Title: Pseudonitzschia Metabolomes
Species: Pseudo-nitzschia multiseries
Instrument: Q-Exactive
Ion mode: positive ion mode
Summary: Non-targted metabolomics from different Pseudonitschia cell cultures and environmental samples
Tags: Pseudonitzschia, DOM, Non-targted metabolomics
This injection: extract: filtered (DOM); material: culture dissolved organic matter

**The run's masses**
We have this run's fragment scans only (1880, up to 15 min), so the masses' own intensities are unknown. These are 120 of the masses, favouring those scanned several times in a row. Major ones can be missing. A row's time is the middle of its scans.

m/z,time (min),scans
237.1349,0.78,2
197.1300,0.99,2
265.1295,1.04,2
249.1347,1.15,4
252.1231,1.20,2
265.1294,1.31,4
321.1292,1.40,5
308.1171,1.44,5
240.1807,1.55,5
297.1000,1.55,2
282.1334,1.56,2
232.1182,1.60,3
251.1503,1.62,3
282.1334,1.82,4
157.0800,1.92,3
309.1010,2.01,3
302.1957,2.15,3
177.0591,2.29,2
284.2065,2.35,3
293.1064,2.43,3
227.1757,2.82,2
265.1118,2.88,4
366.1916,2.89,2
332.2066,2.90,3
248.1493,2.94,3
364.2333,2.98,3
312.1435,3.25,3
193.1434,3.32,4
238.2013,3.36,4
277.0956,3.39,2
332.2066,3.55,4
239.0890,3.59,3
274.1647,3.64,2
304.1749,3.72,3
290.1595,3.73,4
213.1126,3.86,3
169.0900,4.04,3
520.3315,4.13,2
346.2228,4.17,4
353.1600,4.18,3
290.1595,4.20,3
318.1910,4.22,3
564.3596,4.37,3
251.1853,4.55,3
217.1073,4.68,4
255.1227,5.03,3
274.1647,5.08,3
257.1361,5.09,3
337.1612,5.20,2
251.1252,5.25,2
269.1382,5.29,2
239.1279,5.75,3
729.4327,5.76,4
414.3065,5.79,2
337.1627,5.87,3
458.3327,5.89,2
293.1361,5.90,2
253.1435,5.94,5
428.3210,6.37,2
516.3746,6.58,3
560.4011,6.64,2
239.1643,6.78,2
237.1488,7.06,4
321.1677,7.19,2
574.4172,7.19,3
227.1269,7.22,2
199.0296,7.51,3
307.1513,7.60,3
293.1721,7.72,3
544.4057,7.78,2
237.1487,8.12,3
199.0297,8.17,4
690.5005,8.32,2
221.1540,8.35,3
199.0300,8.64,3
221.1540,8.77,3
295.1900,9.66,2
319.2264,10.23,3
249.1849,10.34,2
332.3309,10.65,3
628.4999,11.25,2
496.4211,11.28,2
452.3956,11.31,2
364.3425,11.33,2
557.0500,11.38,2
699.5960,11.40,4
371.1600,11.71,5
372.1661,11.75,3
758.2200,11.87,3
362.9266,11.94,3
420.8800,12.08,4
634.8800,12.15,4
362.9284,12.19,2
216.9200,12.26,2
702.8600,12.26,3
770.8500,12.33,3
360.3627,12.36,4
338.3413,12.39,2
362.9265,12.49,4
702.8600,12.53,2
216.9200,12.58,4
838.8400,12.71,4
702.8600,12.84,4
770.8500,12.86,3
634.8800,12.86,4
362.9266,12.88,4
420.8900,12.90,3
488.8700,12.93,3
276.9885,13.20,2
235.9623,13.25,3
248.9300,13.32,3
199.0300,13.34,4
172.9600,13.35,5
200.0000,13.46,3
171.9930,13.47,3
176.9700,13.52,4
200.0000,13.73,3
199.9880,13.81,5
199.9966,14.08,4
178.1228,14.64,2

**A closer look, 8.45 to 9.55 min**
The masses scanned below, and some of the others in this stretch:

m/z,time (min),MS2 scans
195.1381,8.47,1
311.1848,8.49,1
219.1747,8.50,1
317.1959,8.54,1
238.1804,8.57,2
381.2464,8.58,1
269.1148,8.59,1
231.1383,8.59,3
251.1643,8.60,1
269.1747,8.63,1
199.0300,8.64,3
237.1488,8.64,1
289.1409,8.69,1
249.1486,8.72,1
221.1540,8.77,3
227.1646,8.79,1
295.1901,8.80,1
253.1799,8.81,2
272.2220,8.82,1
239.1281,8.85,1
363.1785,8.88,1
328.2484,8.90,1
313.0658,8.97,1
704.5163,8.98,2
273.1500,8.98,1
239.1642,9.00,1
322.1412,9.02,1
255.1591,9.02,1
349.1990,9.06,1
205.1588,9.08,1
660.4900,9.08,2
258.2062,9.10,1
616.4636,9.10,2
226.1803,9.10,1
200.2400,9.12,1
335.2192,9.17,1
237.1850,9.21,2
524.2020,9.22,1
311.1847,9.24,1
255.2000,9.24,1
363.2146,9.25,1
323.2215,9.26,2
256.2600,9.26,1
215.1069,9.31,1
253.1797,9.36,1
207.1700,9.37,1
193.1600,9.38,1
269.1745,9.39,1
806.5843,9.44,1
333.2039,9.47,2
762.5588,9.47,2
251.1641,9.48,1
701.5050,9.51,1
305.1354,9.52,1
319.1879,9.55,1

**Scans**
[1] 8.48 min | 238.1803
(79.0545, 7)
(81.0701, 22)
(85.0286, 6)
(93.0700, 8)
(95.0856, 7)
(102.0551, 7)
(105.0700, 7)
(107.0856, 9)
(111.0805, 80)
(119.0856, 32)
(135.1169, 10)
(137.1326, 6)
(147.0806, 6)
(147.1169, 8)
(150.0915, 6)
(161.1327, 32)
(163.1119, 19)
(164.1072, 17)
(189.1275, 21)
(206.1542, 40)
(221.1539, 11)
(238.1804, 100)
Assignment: Composition C14H24NO2+; not identified further. Confidence 0.95.
Fragment ions:
- 238.1804 C14H24NO2+ (precursor)
- 221.1539 C14H21O2+ loss of NH3
- 206.1542 C13H20NO+ loss of CH4O
- 189.1275 C13H17O+
- 164.1072 C10H14NO+ loss of C4H10O
- 163.1119 C11H15O+ loss of C3H9NO
- 161.1327 C12H17+ loss of C2H7NO2
- 150.0915 C9H12NO+ loss of C5H12O
- 147.1169 C11H15+ loss of C3H9NO2
- 137.1326 C10H17+ loss of C4H7NO2
- 135.1169 C10H15+ loss of C4H9NO2
- 119.0856 C9H11+ loss of C5H13NO2
- 111.0805 C7H11O+ loss of C7H13NO
- 107.0856 C8H11+ loss of C6H13NO2
- 105.0700 C8H9+ loss of C6H15NO2
- 102.0551 C4H8NO2+ loss of C10H16
- 95.0856 C7H11+ loss of C7H13NO2
- 93.0700 C7H9+ loss of C7H15NO2
- 85.0286 C4H5O2+ loss of C10H19N
- 81.0701 C6H9+ loss of C8H15NO2
- 79.0545 C6H7+ loss of C8H17NO2

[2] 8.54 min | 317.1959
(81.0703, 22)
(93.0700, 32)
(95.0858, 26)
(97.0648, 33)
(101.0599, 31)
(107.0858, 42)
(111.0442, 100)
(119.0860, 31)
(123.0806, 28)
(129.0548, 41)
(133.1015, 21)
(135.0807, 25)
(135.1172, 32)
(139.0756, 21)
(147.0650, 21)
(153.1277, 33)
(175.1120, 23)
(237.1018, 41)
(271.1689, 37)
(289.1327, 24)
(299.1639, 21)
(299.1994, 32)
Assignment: Ion formula probably C16H29O6+. Confidence 0.80.
Fragment ions:
- 153.1277 C10H17O+ loss of C6H12O5
- 147.0650 C6H11O4+ loss of C10H18O2
- 139.0756 C8H11O2+ loss of C8H18O4
- 135.1172 C10H15+ loss of C6H14O6
- 135.0807 C9H11O+
- 133.1015 C10H13+
- 129.0548 C6H9O3+ loss of C10H20O3
- 123.0806 C8H11O+ loss of C8H18O5
- 119.0860 C9H11+
- 111.0442 C6H7O2+
- 107.0858 C8H11+
- 101.0599 C5H9O2+
- 97.0648 C6H9O+
- 95.0858 C7H11+
- 93.0700 C7H9+
- 81.0703 C6H9+

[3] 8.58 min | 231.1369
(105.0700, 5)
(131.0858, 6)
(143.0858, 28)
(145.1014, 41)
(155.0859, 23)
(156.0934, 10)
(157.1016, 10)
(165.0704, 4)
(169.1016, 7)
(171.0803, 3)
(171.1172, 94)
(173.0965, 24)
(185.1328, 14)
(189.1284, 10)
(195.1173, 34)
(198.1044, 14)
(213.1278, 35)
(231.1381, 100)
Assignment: Low-mass fragments fit 171.1172 C13H15+, 169.1016 C13H13+, 157.1016 C12H13+, 155.0859 C12H11+, 145.1014 C11H13+, 143.0858 C11H11+, 131.0858 C10H11+, 105.0700 C8H9+. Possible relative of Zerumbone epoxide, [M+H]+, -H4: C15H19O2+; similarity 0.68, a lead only.

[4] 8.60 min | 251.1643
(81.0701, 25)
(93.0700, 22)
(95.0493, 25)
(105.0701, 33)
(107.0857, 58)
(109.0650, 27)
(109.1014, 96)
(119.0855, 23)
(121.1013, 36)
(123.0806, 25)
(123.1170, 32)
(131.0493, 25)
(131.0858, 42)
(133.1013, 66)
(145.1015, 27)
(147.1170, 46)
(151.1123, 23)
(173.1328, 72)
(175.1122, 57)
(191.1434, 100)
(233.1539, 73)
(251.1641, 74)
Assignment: Composition C15H23O3+; not identified further. Confidence 1.00.
Fragment ions:
- 251.1641 C15H23O3+ (precursor)
- 233.1539 C15H21O2+ loss of H2O
- 191.1434 C13H19O+ loss of C2H4O2
- 175.1122 C12H15O+ loss of C3H8O2
- 173.1328 C13H17+ loss of C2H6O3
- 151.1123 C10H15O+ loss of C5H8O2
- 147.1170 C11H15+ loss of C4H8O3
- 145.1015 C11H13+ loss of C4H10O3
- 133.1013 C10H13+ loss of C5H10O3
- 131.0858 C10H11+ loss of C5H12O3
- 131.0493 C9H7O+
- 123.1170 C9H15+ loss of C6H8O3
- 123.0806 C8H11O+ loss of C7H12O2
- 121.1013 C9H13+ loss of C6H10O3
- 119.0855 C9H11+ loss of C6H12O3
- 109.1014 C8H13+ loss of C7H10O3
- 109.0650 C7H9O+ loss of C8H14O2
- 107.0857 C8H11+ loss of C7H12O3
- 105.0701 C8H9+ loss of C7H14O3
- 95.0493 C6H7O+ loss of C9H16O2
- 93.0700 C7H9+ loss of C8H14O3
- 81.0701 C6H9+ loss of C9H14O3

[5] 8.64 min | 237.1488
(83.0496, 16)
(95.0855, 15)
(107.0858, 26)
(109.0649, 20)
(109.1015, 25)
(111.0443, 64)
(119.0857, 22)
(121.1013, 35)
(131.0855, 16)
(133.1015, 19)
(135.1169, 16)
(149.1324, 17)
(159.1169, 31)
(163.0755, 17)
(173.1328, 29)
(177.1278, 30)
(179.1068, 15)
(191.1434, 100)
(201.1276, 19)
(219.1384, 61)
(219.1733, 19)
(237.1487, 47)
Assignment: Likely formula C14H20O3 ([M+H]+, ion C14H21O3+). Confidence 0.86.
Fragment ions:
- 237.1487 C14H21O3+ (precursor)
- 219.1384 C14H19O2+ loss of H2O
- 201.1276 C14H17O+ loss of 2 H2O
- 191.1434 C13H19O+ loss of CH2O2
- 179.1068 C11H15O2+ loss of C3H6O
- 177.1278 C12H17O+ loss of C2H4O2
- 173.1328 C13H17+ loss of CH2O2 + H2O
- 163.0755 C10H11O2+ loss of C4H10O
- 159.1169 C12H15+ loss of C2H6O3
- 149.1324 C11H17+ loss of C3H4O3
- 135.1169 C10H15+ loss of C4H6O3
- 133.1015 C10H13+ loss of C4H8O3
- 131.0855 C10H11+ loss of C4H10O3
- 121.1013 C9H13+ loss of C5H8O3
- 119.0857 C9H11+ loss of C5H10O3
- 111.0443 C6H7O2+ loss of C8H14O
- 109.1015 C8H13+ loss of C6H8O3
- 109.0649 C7H9O+ loss of C7H12O2
- 107.0858 C8H11+ loss of C6H10O3
- 95.0855 C7H11+ loss of C7H10O3
- 83.0496 C5H7O+ loss of C9H14O2

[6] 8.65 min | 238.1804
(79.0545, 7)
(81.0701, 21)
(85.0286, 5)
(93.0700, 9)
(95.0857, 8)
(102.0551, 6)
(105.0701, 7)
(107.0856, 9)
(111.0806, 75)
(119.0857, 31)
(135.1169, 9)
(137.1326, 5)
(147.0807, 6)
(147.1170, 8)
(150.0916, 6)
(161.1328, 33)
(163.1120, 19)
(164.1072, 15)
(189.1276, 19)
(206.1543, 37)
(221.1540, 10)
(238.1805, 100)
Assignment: Composition C14H24NO2+; not identified further. Confidence 0.95.
Fragment ions:
- 238.1805 C14H24NO2+ (precursor)
- 221.1540 C14H21O2+ loss of NH3
- 206.1543 C13H20NO+ loss of CH4O
- 189.1276 C13H17O+
- 164.1072 C10H14NO+ loss of C4H10O
- 163.1120 C11H15O+ loss of C3H9NO
- 161.1328 C12H17+ loss of C2H7NO2
- 150.0916 C9H12NO+ loss of C5H12O
- 147.1170 C11H15+ loss of C3H9NO2
- 137.1326 C10H17+ loss of C4H7NO2
- 135.1169 C10H15+ loss of C4H9NO2
- 119.0857 C9H11+ loss of C5H13NO2
- 111.0806 C7H11O+ loss of C7H13NO
- 107.0856 C8H11+ loss of C6H13NO2
- 105.0701 C8H9+ loss of C6H15NO2
- 102.0551 C4H8NO2+ loss of C10H16
- 95.0857 C7H11+ loss of C7H13NO2
- 93.0700 C7H9+ loss of C7H15NO2
- 85.0286 C4H5O2+ loss of C10H19N
- 81.0701 C6H9+ loss of C8H15NO2
- 79.0545 C6H7+ loss of C8H17NO2

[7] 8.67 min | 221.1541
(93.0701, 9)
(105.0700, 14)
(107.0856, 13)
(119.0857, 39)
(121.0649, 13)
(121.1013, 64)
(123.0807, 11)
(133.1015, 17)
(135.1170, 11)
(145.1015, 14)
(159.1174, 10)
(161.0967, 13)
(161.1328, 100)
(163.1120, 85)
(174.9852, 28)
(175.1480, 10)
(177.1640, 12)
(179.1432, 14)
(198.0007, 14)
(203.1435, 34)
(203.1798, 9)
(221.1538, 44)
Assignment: Composition C14H21O2+; not identified further. Confidence 1.00.
Fragment ions:
- 221.1538 C14H21O2+ (precursor)
- 203.1435 C14H19O+ loss of H2O
- 179.1432 C12H19O+ loss of C2H2O
- 177.1640 C13H21+ loss of CO2
- 175.1480 C13H19+ loss of CH2O2
- 163.1120 C11H15O+ loss of C3H6O
- 161.1328 C12H17+ loss of C2H4O2
- 161.0967 C11H13O+ loss of C3H8O
- 159.1174 C12H15+ loss of C2H6O2
- 145.1015 C11H13+ loss of C3H8O2
- 135.1170 C10H15+ loss of C4H6O2
- 133.1015 C10H13+ loss of C4H8O2
- 123.0807 C8H11O+ loss of C6H10O
- 121.1013 C9H13+ loss of C5H8O2
- 121.0649 C8H9O+ loss of C6H12O
- 119.0857 C9H11+ loss of C5H10O2
- 107.0856 C8H11+ loss of C6H10O2
- 105.0700 C8H9+ loss of C6H12O2
- 93.0701 C7H9+ loss of C7H12O2

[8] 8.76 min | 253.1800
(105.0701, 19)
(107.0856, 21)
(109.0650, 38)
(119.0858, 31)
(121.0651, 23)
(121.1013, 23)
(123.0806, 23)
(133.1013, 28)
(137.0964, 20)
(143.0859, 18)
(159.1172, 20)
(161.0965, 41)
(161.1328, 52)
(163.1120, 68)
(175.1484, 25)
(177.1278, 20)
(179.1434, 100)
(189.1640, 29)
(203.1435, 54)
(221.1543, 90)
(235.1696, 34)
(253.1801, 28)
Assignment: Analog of Eremofortin B (C=C(C)C1CC2(C)C(=CC1=O)C1OC1C(O)C2C); mass difference +4.0313, +H4. Formula C15H24O3, [M+H]+. The scaffold is a hypothesis.
Fragment ions:
- 253.1801 C15H25O3+ (precursor)
- 235.1696 C15H23O2+ loss of H2O
- 221.1543 C14H21O2+ loss of CH4O
- 203.1435 C14H19O+
- 189.1640 C14H21+ loss of CH2O2 + H2O
- 179.1434 C12H19O+ loss of C3H6O2
- 177.1278 C12H17O+ loss of C3H8O2
- 175.1484 C13H19+ loss of C2H6O3
- 163.1120 C11H15O+ loss of C4H10O2
- 161.1328 C12H17+ loss of C3H8O3
- 159.1172 C12H15+
- 137.0964 C9H13O+ loss of C6H12O2
- 133.1013 C10H13+ loss of C5H12O3
- 123.0806 C8H11O+ loss of C7H14O2
- 121.1013 C9H13+ loss of C6H12O3
- 121.0651 C8H9O+ loss of C7H16O2
- 119.0858 C9H11+ loss of C6H14O3
- 109.0650 C7H9O+ loss of C8H16O2
- 107.0856 C8H11+ loss of C7H14O3
- 105.0701 C8H9+ loss of C7H16O3

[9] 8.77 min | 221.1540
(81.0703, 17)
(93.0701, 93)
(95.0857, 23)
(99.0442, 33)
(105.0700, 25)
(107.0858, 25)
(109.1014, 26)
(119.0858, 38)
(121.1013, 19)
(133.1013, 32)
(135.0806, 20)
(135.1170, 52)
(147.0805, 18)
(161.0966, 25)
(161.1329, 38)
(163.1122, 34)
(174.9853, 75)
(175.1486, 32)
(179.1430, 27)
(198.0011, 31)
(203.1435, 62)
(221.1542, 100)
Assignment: Composition C14H21O2+; not identified further. Confidence 1.00.
Fragment ions:
- 221.1542 C14H21O2+ (precursor)
- 203.1435 C14H19O+ loss of H2O
- 179.1430 C12H19O+ loss of C2H2O
- 175.1486 C13H19+ loss of CH2O2
- 163.1122 C11H15O+ loss of C3H6O
- 161.1329 C12H17+ loss of C2H4O2
- 161.0966 C11H13O+ loss of C3H8O
- 147.0805 C10H11O+ loss of C4H10O
- 135.1170 C10H15+ loss of C4H6O2
- 135.0806 C9H11O+ loss of C5H10O
- 133.1013 C10H13+ loss of C4H8O2
- 121.1013 C9H13+ loss of C5H8O2
- 119.0858 C9H11+ loss of C5H10O2
- 109.1014 C8H13+ loss of C6H8O2
- 107.0858 C8H11+ loss of C6H10O2
- 105.0700 C8H9+ loss of C6H12O2
- 99.0442 C5H7O2+ loss of C9H14
- 95.0857 C7H11+ loss of C7H10O2
- 93.0701 C7H9+ loss of C7H12O2
- 81.0703 C6H9+ loss of C8H12O2

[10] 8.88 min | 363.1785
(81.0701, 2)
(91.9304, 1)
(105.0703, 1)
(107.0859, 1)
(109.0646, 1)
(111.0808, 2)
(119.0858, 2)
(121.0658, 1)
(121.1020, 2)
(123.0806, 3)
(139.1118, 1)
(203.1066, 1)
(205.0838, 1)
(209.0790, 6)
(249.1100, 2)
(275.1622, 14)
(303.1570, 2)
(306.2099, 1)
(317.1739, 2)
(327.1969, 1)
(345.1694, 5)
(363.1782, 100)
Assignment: Likely formula C18H28O6 ([M+Na]+, ion C18H28NaO6+). Confidence 0.95.
Fragment ions:
- 363.1782 C18H28NaO6+ (precursor)
- 317.1739 C17H26NaO4+ loss of CH2O2
- 303.1570 C16H24NaO4+ loss of C2H4O2
- 275.1622 C15H24NaO3+ loss of C3H4O3
- 249.1100 C12H18NaO4+ loss of C6H10O2
- 209.0790 C9H14NaO4+ loss of C9H14O2
- 205.0838 C10H14NaO3+ loss of C8H14O3
- 203.1066 C13H15O2+
- 139.1118 C9H15O+
- 123.0806 C8H11O+
- 121.1020 C9H13+
- 121.0658 C8H9O+
- 119.0858 C9H11+
- 111.0808 C7H11O+
- 109.0646 C7H9O+
- 107.0859 C8H11+
- 105.0703 C8H9+
- 81.0701 C6H9+

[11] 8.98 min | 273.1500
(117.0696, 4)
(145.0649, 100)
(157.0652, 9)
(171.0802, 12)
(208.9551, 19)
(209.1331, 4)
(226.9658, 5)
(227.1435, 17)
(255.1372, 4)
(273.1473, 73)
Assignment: [M+H]+ of C17H20O3; best candidate, uncertain: CC1(C(=O)O)CCCC2(C)c3ccccc3C(=O)CC12. Confidence 0.51. Class: Prenol lipids.
Fragment ions:
- 273.1473 C17H21O3+ (precursor)
- 255.1372 C17H19O2+ loss of H2O
- 227.1435 C16H19O+ loss of CH2O2
- 171.0802 C12H11O+ loss of C5H10O2
- 157.0652 C11H9O+ loss of C6H12O2
- 145.0649 C10H9O+ loss of C7H12O2
- 117.0696 C9H9+ loss of C8H12O3
Candidates for C17H20O3 [M+H]+, with the chance of each:
- CC1(C(=O)O)CCCC2(C)c3ccccc3C(=O)CC12, p=0.51
- CC1(C(=O)O)CCCC2(C)c3ccccc3CC(=O)C12, p=0.07
- none of these, p=0.42

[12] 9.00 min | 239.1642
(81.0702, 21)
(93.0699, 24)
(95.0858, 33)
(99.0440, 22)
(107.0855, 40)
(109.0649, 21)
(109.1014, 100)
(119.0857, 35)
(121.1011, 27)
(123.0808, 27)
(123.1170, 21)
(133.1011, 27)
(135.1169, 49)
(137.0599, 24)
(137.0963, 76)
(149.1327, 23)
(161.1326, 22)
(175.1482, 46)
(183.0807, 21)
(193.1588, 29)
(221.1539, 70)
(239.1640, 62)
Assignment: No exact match. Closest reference: 5-hydroxyculmorin, CC1(C)C(O)CCC2(C)C3C(O)CC2(C)C(O)C31 ([M+H-H2O]+ 237.1849), shifted by +1.9793 (+O -CH2). That gives C14H23O3+. The formula is firmer than the structure.
Fragment ions:
- 239.1640 C14H23O3+ (precursor)
- 221.1539 C14H21O2+ loss of H2O
- 193.1588 C13H21O+ loss of CH2O2
- 175.1482 C13H19+ loss of CH2O2 + H2O
- 161.1326 C12H17+ loss of C2H6O3
- 149.1327 C11H17+ loss of C3H6O3
- 137.0963 C9H13O+ loss of C5H10O2
- 137.0599 C8H9O2+ loss of C6H14O
- 135.1169 C10H15+ loss of C4H8O3
- 133.1011 C10H13+ loss of C4H10O3
- 123.1170 C9H15+ loss of C5H8O3
- 123.0808 C8H11O+ loss of C6H12O2
- 121.1011 C9H13+ loss of C5H10O3
- 119.0857 C9H11+ loss of C5H12O3
- 109.1014 C8H13+ loss of C6H10O3
- 109.0649 C7H9O+ loss of C7H14O2
- 107.0855 C8H11+ loss of C6H12O3
- 99.0440 C5H7O2+ loss of C9H16O
- 95.0858 C7H11+ loss of C7H12O3
- 93.0699 C7H9+ loss of C7H14O3
- 81.0702 C6H9+ loss of C8H14O3

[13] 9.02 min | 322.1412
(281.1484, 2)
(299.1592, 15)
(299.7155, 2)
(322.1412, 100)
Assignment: Ion formula probably C16H16N7O+.

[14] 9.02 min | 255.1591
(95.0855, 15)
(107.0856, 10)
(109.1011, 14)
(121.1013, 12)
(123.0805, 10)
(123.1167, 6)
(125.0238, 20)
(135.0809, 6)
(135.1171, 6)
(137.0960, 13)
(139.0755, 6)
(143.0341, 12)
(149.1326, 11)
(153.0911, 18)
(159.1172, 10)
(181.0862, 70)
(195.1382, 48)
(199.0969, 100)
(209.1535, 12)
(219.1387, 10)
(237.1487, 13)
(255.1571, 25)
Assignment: Composition C14H23O4+; not identified further. Confidence 0.99.
Fragment ions:
- 255.1571 C14H23O4+ (precursor)
- 237.1487 C14H21O3+ loss of H2O
- 219.1387 C14H19O2+ loss of 2 H2O
- 209.1535 C13H21O2+ loss of CH2O2
- 199.0969 C10H15O4+ loss of C4H8
- 195.1382 C12H19O2+ loss of C2H4O2
- 181.0862 C10H13O3+ loss of C4H10O
- 159.1172 C12H15+
- 153.0911 C9H13O2+ loss of C5H10O2
- 149.1326 C11H17+ loss of C3H6O4
- 143.0341 C6H7O4+ loss of C8H16
- 139.0755 C8H11O2+ loss of C6H12O2
- 137.0960 C9H13O+ loss of C5H10O3
- 135.1171 C10H15+ loss of C4H8O4
- 135.0809 C9H11O+ loss of C5H12O3
- 125.0238 C6H5O3+ loss of C8H18O
- 123.1167 C9H15+ loss of C5H8O4
- 123.0805 C8H11O+ loss of C6H12O3
- 121.1013 C9H13+ loss of C5H10O4
- 109.1011 C8H13+ loss of C6H10O4
- 107.0856 C8H11+ loss of C6H12O4
- 95.0855 C7H11+ loss of C7H12O4

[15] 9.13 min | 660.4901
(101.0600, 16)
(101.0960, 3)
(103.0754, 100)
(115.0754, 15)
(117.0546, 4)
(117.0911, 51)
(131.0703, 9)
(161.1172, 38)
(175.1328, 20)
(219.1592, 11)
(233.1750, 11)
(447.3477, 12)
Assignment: Likely formula C32H66O12 ([M+NH4]+, ion C32H70NO12+). Confidence 0.98.
Fragment ions:
- 233.1750 C12H25O4+
- 219.1592 C11H23O4+
- 175.1328 C9H19O3+
- 161.1172 C8H17O3+
- 131.0703 C6H11O3+
- 117.0911 C6H13O2+
- 115.0754 C6H11O2+
- 103.0754 C5H11O2+
- 101.0600 C5H9O2+
Candidates for C32H66O12 [M+NH4]+, with the chance of each:
- CC(O)COC(C)COC(C)COC(C)COC(C)COC(C)COC(C)COC(C)COC(C)COC(C)COCCO (in silico), p=0.08
- CC(CO)OCC(C)OCC(C)OCC(C)OCC(C)OCC(C)OCC(C)OCC(C)OCC(C)OCC(C)OCCO (in silico), p=0.06
- CCOCC(O)COC(C)COC(C)COC(C)COC(C)COC(C)COC(C)COC(C)COC(C)COC(C)CO, p=0.04
- none of these, p=0.82

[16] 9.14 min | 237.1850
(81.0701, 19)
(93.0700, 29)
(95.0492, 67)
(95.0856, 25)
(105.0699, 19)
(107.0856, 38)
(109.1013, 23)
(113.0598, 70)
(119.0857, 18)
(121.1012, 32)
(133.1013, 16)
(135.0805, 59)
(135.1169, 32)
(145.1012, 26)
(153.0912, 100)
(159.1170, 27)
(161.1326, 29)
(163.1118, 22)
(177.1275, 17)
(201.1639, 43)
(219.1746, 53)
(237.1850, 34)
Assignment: Composition C15H25O2+; not identified further. Confidence 1.00.
Fragment ions:
- 237.1850 C15H25O2+ (precursor)
- 219.1746 C15H23O+ loss of H2O
- 201.1639 C15H21+ loss of 2 H2O
- 177.1275 C12H17O+ loss of C3H8O
- 163.1118 C11H15O+ loss of C4H10O
- 161.1326 C12H17+ loss of C3H8O2
- 159.1170 C12H15+
- 153.0912 C9H13O2+ loss of C6H12
- 135.1169 C10H15+ loss of C5H10O2
- 135.0805 C9H11O+ loss of C6H14O
- 133.1013 C10H13+ loss of C5H12O2
- 121.1012 C9H13+ loss of C6H12O2
- 119.0857 C9H11+ loss of C6H14O2
- 113.0598 C6H9O2+ loss of C9H16
- 109.1013 C8H13+ loss of C7H12O2
- 107.0856 C8H11+ loss of C7H14O2
- 105.0699 C8H9+ loss of C7H16O2
- 95.0856 C7H11+ loss of C8H14O2
- 95.0492 C6H7O+ loss of C9H18O
- 93.0700 C7H9+ loss of C8H16O2
- 81.0701 C6H9+ loss of C9H16O2

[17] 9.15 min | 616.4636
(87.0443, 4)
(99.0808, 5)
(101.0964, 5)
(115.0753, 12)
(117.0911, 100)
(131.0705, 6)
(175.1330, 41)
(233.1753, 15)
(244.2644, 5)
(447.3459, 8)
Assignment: PPG (10), CC(O)COC(C)COC(C)COC(C)COC(C)COC(C)COC(C)COC(C)COC(C)COC(C)CO or a close isomer (C30H62O11, [M+NH4]+). Confidence 0.93.
Fragment ions:
- 244.2644 C15H34NO+
- 233.1753 C12H25O4+
- 175.1330 C9H19O3+
- 131.0705 C6H11O3+
- 117.0911 C6H13O2+
- 115.0753 C6H11O2+
- 101.0964 C6H13O+
- 99.0808 C6H11O+
- 87.0443 C4H7O2+
Candidates for C30H62O11 [M+NH4]+, with the chance of each:
- PPG (10), CC(O)COC(C)COC(C)COC(C)COC(C)COC(C)COC(C)COC(C)COC(C)COC(C)CO, p=0.47
- CC(O)COC(C)COC(C)COC(C)COC(C)COCC(C)OCC(C)OCC(C)OCC(C)OCC(C)O, p=0.10
- none of these, p=0.43

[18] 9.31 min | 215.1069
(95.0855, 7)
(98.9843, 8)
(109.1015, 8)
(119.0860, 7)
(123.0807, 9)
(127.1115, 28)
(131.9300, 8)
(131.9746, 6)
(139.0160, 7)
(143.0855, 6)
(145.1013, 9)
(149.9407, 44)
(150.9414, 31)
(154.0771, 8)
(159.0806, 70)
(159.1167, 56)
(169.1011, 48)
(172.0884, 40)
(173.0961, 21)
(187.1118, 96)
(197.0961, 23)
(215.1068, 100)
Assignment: Composition C14H15O2+; not identified further. Confidence 1.00.
Fragment ions:
- 215.1068 C14H15O2+ (precursor)
- 197.0961 C14H13O+ loss of H2O
- 187.1118 C13H15O+ loss of CO
- 173.0961 C12H13O+ loss of C2H2O
- 172.0884 C12H12O+•
- 169.1011 C13H13+ loss of CH2O2
- 159.1167 C12H15+ loss of C2O2
- 159.0806 C11H11O+ loss of C3H4O
- 145.1013 C11H13+ loss of C3H2O2
- 143.0855 C11H11+ loss of C3H4O2
- 123.0807 C8H11O+ loss of C6H4O
- 119.0860 C9H11+ loss of C5H4O2
- 95.0855 C7H11+ loss of C7H4O2

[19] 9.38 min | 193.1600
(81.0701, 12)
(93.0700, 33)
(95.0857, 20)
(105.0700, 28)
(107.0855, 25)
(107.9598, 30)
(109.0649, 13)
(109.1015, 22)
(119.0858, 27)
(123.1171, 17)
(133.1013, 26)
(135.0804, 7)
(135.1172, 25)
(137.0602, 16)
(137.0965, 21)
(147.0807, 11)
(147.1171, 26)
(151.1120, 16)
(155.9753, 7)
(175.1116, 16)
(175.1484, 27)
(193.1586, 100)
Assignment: Likely formula C13H20O ([M+H]+, ion C13H21O+). Confidence 0.72.
Fragment ions:
- 193.1586 C13H21O+ (precursor)
- 175.1484 C13H19+ loss of H2O
- 151.1120 C10H15O+ loss of C3H6
- 147.1171 C11H15+ loss of C2H6O
- 137.0965 C9H13O+ loss of C4H8
- 135.1172 C10H15+ loss of C3H6O
- 135.0804 C9H11O+ loss of C4H10
- 133.1013 C10H13+ loss of C3H8O
- 123.1171 C9H15+ loss of C4H6O
- 119.0858 C9H11+ loss of C4H10O
- 109.1015 C8H13+ loss of C5H8O
- 109.0649 C7H9O+ loss of C6H12
- 107.0855 C8H11+ loss of C5H10O
- 105.0700 C8H9+ loss of C5H12O
- 95.0857 C7H11+ loss of C6H10O
- 93.0700 C7H9+ loss of C6H12O
- 81.0701 C6H9+ loss of C7H12O
Candidates for C13H20O [M+H]+, with the chance of each:
- Ionone, CC(=O)C=CC1C(C)=CCCC1(C)C, p=0.09
- 1-(3-methyl-6-prop-1-en-2-ylcyclohex-2-en-1-yl)propan-2-one, C=C(C)C1CCC(C)=CC1CC(C)=O, p=0.05
- pseudoionone, CC(=O)C=CC=C(C)CCC=C(C)C, p=0.04
- none of these, p=0.82

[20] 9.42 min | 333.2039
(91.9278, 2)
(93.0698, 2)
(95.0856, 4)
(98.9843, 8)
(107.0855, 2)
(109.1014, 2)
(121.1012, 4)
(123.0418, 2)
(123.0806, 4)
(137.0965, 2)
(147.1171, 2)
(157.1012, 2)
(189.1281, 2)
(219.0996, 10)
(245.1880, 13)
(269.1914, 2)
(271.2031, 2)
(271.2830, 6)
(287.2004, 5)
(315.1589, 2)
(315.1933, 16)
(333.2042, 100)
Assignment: Ion formula probably C18H30NaO4+. Confidence 0.84.
Fragment ions:
- 333.2042 C18H30NaO4+ (precursor)
- 315.1933 C18H28NaO3+ loss of H2O
- 271.2031 C17H28NaO+ loss of CH2O3
- 245.1880 C15H26NaO+ loss of C3H4O3
- 219.0996 C11H16NaO3+ loss of C7H14O
- 189.1281 C13H17O+
- 157.1012 C12H13+
- 147.1171 C11H15+ loss of C7H15NaO4
- 137.0965 C9H13O+ loss of C9H17NaO3
- 123.0806 C8H11O+
- 123.0418 C5H8NaO2+
- 121.1012 C9H13+
- 109.1014 C8H13+
- 107.0855 C8H11+
- 95.0856 C7H11+
- 93.0698 C7H9+

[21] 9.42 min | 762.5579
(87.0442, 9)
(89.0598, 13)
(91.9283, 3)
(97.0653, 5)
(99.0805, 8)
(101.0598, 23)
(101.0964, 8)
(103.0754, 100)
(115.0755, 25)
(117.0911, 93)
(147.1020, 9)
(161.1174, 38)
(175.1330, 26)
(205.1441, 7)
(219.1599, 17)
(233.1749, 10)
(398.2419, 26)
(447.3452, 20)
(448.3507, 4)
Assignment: Low-mass fragments fit 161.1174 C8H17O3+, 147.1020 C7H15O3+, 117.0911 C6H13O2+, 115.0755 C6H11O2+, 103.0754 C5H11O2+, 101.0964 C6H13O+, 101.0598 C5H9O2+, 99.0805 C6H11O+, 89.0598 C4H9O2+, 87.0442 C4H7O2+.

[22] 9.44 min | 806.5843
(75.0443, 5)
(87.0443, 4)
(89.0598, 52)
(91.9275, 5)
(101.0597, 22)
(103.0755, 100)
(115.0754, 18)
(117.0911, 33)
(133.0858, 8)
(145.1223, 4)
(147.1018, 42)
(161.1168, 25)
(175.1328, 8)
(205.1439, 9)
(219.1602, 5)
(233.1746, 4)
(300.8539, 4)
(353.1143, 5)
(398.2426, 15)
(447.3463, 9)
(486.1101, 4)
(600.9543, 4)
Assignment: Ion formula probably C39H84NO15+. Confidence 0.65.
Fragment ions:
- 219.1602 C11H23O4+
- 205.1439 C10H21O4+
- 175.1328 C9H19O3+
- 161.1168 C8H17O3+
- 147.1018 C7H15O3+
- 133.0858 C6H13O3+
- 117.0911 C6H13O2+
- 115.0754 C6H11O2+
- 103.0755 C5H11O2+
- 101.0597 C5H9O2+
- 89.0598 C4H9O2+
- 87.0443 C4H7O2+
- 75.0443 C3H7O2+

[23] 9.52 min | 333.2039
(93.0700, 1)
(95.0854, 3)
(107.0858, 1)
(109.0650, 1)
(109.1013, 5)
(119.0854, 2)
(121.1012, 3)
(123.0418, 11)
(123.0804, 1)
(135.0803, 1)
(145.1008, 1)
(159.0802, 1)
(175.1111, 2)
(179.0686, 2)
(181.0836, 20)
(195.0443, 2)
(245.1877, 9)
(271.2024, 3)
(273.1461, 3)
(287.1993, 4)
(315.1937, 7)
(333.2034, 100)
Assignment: Likely formula C18H30O4 ([M+Na]+, ion C18H30NaO4+). Confidence 0.93.
Fragment ions:
- 333.2034 C18H30NaO4+ (precursor)
- 315.1937 C18H28NaO3+ loss of H2O
- 287.1993 C17H28NaO2+ loss of CH2O2
- 273.1461 C15H22NaO3+ loss of C3H8O
- 271.2024 C17H28NaO+ loss of CH2O3
- 245.1877 C15H26NaO+ loss of C3H4O3
- 181.0836 C8H14NaO3+ loss of C10H16O
- 179.0686 C8H12NaO3+ loss of C10H18O
- 175.1111 C12H15O+
- 159.0802 C11H11O+
- 145.1008 C11H13+
- 135.0803 C9H11O+ loss of C9H19NaO3
- 123.0804 C8H11O+
- 123.0418 C5H8NaO2+
- 121.1012 C9H13+
- 119.0854 C9H11+
- 109.1013 C8H13+
- 109.0650 C7H9O+
- 107.0858 C8H11+
- 95.0854 C7H11+
- 93.0700 C7H9+

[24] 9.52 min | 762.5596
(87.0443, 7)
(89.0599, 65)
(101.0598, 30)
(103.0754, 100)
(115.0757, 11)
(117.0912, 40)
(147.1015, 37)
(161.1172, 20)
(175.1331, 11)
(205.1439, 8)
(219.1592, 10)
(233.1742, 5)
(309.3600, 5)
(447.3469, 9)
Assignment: Low-mass fragments fit 117.0912 C6H13O2+, 115.0757 C6H11O2+, 103.0754 C5H11O2+, 101.0598 C5H9O2+, 89.0599 C4H9O2+, 87.0443 C4H7O2+.

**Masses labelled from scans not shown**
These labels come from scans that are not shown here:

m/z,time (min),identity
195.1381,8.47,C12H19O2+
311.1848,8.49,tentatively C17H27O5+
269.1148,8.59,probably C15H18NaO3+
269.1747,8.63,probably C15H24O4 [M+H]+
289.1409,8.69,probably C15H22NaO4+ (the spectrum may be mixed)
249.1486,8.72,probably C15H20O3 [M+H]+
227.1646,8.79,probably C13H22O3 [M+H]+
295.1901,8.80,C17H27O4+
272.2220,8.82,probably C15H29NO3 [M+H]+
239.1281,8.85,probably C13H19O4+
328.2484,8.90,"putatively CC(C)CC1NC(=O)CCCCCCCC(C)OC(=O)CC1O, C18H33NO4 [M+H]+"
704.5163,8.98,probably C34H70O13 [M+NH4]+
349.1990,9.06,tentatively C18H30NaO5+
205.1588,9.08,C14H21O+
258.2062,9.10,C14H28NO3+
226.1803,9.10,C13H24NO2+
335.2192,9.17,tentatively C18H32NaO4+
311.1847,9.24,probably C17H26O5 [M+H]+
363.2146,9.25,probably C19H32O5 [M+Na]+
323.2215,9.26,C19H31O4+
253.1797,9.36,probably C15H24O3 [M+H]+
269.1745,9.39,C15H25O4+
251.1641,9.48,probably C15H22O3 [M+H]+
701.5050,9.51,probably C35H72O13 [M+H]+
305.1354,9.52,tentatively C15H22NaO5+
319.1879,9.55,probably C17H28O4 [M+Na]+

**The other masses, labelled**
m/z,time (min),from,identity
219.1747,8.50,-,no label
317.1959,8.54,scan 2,tentatively C16H29O6+
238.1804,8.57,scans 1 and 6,C14H24NO2+
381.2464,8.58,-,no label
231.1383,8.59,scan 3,no label
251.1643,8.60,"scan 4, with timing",probably [M+H-H2O]+ of the molecule that gives 269.1747 (C15H24O4)
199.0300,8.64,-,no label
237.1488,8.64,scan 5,probably C14H20O3 [M+H]+
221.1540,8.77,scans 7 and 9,C14H21O2+
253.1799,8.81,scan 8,probably C15H24O3 [M+H]+
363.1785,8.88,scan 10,probably C18H28O6 [M+Na]+
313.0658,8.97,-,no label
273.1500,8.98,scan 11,"tentatively CC1(C(=O)O)CCCC2(C)c3ccccc3C(=O)CC12, C17H20O3 [M+H]+"
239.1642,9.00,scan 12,C14H23O3+
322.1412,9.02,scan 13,tentatively C16H16N7O+
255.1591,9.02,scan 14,C14H23O4+
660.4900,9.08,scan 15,probably C32H66O12 [M+NH4]+
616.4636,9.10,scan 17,"PPG (10) or an isomer, C30H62O11 [M+NH4]+, usually a lab contaminant"
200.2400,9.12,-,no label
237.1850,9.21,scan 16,C15H25O2+
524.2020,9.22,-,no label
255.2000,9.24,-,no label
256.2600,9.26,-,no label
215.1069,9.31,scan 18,C14H15O2+
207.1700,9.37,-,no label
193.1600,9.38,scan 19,probably C13H20O [M+H]+
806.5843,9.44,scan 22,tentatively C39H84NO15+
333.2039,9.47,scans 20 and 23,probably C18H30O4 [M+Na]+
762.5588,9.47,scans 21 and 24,no label

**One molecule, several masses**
- At 8.63 min, 2 masses probably come from one molecule, C15H24O4: 269.1747 [M+H]+ and 251.1643 [M+H-H2O]+.